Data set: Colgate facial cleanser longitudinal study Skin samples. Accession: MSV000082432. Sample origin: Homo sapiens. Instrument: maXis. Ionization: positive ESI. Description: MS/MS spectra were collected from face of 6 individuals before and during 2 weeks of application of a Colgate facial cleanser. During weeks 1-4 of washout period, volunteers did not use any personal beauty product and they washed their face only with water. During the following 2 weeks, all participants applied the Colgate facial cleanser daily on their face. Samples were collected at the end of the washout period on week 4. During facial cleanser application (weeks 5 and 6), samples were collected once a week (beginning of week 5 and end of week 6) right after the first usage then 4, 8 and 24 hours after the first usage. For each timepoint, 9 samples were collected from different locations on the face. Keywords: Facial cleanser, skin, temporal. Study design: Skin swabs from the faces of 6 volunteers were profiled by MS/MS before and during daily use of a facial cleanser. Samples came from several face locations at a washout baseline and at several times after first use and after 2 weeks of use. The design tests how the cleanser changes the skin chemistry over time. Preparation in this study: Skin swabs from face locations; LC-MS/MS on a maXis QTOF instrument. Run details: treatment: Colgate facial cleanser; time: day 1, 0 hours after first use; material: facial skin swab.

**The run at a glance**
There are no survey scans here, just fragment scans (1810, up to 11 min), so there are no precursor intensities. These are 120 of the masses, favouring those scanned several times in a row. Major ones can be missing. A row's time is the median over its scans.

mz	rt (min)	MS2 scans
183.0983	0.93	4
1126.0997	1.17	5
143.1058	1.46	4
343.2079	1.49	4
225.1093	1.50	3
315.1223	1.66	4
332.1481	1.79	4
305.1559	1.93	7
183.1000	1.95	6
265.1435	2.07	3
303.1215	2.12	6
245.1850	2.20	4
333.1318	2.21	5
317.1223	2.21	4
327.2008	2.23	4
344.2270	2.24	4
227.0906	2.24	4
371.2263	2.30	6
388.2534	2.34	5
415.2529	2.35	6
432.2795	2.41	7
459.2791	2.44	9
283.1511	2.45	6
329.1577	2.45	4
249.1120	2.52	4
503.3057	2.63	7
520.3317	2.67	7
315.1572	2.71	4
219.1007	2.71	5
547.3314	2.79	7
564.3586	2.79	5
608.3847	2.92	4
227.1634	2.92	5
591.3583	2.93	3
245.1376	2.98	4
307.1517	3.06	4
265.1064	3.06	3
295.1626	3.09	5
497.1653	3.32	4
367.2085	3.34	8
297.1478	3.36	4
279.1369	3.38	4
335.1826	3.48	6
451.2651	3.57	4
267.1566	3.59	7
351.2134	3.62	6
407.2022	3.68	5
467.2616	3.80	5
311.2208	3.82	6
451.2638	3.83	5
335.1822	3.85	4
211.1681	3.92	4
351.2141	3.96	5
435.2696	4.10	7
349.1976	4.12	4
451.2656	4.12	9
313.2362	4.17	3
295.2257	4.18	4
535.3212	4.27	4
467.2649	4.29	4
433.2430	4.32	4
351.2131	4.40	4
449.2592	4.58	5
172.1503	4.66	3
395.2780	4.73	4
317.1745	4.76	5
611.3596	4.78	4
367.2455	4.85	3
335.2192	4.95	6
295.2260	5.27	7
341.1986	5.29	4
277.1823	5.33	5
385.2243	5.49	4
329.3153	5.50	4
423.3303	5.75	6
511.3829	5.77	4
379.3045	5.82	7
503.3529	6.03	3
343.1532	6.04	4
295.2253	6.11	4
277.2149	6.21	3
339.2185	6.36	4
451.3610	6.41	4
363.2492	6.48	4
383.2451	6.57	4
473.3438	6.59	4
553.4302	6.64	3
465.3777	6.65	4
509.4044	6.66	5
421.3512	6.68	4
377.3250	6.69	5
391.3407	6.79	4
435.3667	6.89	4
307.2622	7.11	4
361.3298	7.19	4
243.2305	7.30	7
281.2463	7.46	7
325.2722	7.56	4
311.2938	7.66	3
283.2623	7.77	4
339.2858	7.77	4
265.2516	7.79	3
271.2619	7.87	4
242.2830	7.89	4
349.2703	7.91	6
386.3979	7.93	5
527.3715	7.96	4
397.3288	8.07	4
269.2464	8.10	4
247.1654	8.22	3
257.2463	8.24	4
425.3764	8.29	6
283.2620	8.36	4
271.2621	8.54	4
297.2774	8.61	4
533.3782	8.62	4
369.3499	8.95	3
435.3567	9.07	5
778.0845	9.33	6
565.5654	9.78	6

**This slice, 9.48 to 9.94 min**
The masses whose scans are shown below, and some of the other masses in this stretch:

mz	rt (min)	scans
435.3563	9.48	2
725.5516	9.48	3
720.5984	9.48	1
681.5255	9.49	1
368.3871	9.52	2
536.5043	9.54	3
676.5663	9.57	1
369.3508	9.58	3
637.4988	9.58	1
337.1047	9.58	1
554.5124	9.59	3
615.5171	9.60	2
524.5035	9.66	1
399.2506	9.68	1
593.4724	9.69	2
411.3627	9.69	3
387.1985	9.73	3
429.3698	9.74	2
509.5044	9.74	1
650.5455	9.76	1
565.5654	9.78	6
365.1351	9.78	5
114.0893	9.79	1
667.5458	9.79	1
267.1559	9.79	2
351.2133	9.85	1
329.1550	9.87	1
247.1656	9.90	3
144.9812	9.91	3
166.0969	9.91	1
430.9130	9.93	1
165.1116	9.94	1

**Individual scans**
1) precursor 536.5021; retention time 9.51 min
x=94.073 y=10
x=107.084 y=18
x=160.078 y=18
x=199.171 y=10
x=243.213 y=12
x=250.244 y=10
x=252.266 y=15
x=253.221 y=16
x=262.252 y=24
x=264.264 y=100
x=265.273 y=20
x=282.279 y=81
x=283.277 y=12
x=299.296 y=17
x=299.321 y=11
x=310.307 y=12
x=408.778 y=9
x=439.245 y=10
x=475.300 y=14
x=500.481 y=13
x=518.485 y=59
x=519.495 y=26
The ion is C34H66NO3+.

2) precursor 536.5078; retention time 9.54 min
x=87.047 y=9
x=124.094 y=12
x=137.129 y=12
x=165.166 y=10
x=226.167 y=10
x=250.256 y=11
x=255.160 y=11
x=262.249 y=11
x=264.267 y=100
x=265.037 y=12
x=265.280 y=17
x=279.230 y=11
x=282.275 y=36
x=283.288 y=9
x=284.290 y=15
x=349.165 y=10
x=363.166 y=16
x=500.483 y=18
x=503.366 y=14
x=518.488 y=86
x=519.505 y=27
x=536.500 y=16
No confident formula. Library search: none.

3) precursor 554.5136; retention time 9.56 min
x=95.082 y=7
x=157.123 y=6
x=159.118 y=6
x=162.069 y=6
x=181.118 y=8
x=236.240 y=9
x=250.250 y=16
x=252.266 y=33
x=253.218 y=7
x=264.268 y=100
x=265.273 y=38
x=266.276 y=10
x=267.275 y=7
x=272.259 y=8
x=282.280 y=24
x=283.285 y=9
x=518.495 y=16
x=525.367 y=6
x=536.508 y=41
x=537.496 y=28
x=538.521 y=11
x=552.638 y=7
Probably Cer 34:1;O3, C34H67NO4, as [M+H]+.

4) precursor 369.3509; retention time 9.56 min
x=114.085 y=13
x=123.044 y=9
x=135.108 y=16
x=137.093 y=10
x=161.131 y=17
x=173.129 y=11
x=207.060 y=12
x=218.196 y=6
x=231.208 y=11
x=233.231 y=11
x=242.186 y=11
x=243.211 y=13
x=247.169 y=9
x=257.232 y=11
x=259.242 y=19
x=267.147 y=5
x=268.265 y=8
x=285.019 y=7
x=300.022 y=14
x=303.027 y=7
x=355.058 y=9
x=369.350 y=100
Tentative composition C27H45+.

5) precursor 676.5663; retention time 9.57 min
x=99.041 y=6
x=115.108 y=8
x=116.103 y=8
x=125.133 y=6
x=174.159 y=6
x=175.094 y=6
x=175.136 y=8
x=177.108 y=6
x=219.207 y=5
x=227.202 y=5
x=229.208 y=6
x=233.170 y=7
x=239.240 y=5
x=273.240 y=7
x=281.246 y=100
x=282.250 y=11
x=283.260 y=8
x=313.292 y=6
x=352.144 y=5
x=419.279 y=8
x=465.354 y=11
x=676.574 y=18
Small ions: 174.159 C8H20N3O+, 125.133 C9H17+. No confident formula. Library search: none.

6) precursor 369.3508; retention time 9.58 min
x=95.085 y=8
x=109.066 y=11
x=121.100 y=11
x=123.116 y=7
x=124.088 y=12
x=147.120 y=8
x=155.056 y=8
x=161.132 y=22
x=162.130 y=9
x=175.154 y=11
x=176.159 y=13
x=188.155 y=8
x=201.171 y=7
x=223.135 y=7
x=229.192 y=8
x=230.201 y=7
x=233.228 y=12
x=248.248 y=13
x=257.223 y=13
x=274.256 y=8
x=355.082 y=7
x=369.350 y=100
Tentative composition C27H45+.

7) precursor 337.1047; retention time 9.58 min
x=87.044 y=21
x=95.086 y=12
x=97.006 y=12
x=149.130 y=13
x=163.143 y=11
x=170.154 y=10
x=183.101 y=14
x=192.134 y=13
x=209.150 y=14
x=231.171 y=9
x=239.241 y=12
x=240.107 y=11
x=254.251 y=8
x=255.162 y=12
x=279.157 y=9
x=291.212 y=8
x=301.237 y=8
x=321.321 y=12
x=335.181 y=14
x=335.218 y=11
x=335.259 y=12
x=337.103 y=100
Tentative composition C18H18NaO5+. This scan alone may not settle the call.

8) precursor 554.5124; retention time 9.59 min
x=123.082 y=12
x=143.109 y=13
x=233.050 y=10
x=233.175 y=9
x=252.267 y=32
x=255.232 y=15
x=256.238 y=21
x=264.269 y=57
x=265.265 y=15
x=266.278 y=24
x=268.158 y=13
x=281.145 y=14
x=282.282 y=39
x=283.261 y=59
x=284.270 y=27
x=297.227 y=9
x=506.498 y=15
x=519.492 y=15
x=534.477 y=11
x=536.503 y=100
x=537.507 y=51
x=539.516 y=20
Probably Cer 34:1;O3, C34H67NO4, as [M+H]+. Confidence 0.75.
Peaks: 233.175 C12H25O4+; 252.267 C17H34N+; 255.232 C16H31O2+; 264.269 C18H34N+; 283.261 C18H35O2+; 536.503 C34H66NO3+

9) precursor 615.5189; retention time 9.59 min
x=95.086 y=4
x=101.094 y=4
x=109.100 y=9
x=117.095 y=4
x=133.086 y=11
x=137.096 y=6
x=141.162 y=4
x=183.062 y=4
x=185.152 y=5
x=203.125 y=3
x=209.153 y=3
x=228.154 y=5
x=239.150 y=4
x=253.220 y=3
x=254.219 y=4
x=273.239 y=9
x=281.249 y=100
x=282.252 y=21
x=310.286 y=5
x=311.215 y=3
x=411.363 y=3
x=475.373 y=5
Tentative composition C36H71O7+. Confidence 0.60.
Structure candidates for C36H70O7 [M+H]+, most likely first: 0.08 CCCCCCCCC(O)C(O)CCCCCCCC(=O)OC(CCCCCCCC(=O)O)C(O)CCCCCCCC; 0.03 O=C(O)CCCCCCCC(CCCCCCCCCO)OC(=O)CCCCCCCC(O)CCCCCCCCCO; 0.89 other
Peaks: 95.086 C7H11+; 137.096 C9H13O+; 185.152 C11H21O2+; 239.150 C10H23O6+; 281.249 C18H33O2+

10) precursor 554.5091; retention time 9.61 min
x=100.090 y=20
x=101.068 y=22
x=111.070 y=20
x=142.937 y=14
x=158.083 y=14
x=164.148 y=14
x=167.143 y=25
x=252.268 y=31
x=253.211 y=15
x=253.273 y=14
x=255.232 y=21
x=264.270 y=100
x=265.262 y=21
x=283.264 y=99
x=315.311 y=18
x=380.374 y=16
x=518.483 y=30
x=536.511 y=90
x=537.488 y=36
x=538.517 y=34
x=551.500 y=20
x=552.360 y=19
The ion is C34H68NO4+. This scan alone may not settle the call.

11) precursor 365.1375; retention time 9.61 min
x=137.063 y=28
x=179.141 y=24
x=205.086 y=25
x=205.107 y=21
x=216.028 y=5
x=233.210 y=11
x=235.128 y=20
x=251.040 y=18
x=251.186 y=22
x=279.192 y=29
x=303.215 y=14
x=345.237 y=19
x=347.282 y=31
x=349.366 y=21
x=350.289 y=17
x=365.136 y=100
Tentative composition C20H22NaO5+. Another ion of the same compound would help confirm this.

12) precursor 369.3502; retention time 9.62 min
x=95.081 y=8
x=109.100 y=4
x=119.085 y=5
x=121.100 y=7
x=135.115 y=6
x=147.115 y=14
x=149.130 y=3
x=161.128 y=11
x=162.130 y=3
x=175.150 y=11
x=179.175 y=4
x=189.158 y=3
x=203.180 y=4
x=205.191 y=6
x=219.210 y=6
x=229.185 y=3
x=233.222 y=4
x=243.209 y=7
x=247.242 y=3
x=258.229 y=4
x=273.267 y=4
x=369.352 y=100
[M+H-H2O]+ of C27H46O; a weak lead is Cholesterol, CC(C)CCCC(C)C1CCC2C3CC=C4CC(O)CCC4(C)C3CCC12C or something close to it.

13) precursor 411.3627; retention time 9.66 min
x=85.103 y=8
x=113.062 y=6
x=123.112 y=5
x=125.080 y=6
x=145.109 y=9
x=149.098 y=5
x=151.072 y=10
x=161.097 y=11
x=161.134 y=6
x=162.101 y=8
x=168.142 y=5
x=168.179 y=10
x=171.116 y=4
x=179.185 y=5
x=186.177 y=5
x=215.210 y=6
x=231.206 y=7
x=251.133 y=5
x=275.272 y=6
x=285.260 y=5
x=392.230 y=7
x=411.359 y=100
Tentative composition C29H47O+. This scan alone may not settle the call.

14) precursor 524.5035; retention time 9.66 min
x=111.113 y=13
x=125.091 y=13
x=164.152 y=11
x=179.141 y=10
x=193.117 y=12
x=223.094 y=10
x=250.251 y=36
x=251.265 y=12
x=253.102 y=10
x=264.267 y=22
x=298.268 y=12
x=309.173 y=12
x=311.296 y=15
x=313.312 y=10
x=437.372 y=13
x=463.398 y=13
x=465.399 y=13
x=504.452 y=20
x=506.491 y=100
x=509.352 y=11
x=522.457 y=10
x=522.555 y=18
C33H66NO3+; most likely C33H65NO3 as [M+H]+. No structure assigned.

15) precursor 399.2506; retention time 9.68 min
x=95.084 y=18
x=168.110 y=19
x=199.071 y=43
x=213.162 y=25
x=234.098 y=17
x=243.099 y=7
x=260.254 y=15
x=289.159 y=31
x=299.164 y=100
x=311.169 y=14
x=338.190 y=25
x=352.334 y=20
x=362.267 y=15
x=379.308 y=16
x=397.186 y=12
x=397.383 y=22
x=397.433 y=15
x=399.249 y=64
Tentative composition C18H40O7P+.

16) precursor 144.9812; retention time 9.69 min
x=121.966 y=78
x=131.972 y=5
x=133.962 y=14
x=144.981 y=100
Tentative composition C2H7ClO3P+.

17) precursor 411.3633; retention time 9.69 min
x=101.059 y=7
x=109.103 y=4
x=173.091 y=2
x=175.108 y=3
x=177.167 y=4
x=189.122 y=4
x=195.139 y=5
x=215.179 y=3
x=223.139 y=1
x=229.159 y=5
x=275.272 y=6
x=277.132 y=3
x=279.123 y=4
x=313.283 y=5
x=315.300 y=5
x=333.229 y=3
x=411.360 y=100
Tentative composition C29H47O+. This scan alone may not settle the call.

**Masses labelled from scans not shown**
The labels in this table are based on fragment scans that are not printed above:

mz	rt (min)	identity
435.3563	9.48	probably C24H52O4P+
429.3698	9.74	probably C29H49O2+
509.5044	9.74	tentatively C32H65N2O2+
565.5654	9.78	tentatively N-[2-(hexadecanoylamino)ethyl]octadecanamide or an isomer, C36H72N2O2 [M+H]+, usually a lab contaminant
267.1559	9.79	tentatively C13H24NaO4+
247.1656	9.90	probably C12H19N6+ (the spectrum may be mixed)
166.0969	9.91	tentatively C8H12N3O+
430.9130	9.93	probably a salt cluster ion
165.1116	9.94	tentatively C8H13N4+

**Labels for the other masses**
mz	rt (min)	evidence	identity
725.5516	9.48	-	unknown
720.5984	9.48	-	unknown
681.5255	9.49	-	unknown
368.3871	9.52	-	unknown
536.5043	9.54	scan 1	probably C34H66NO3+
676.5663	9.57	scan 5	unknown
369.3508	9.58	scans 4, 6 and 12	tentatively Cholesterol or an isomer, C27H46O [M+H-H2O]+
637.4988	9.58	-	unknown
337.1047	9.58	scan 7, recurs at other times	tentatively C18H18NaO5+ (perhaps background, or a peak's tail)
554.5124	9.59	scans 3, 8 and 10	likely Cer 34:1;O3, C34H67NO4 [M+H]+
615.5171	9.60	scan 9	tentatively C36H71O7+
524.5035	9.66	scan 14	probably C33H65NO3 [M+H]+
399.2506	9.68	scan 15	tentatively C18H40O7P+
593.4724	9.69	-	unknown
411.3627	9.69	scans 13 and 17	tentatively C29H47O+
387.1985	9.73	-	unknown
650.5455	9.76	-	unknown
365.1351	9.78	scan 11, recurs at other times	tentatively C20H22NaO5+ (perhaps background, or a peak's tail)
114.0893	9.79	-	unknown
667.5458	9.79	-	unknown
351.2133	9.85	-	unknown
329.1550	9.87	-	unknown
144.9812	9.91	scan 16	tentatively C2H7ClO3P+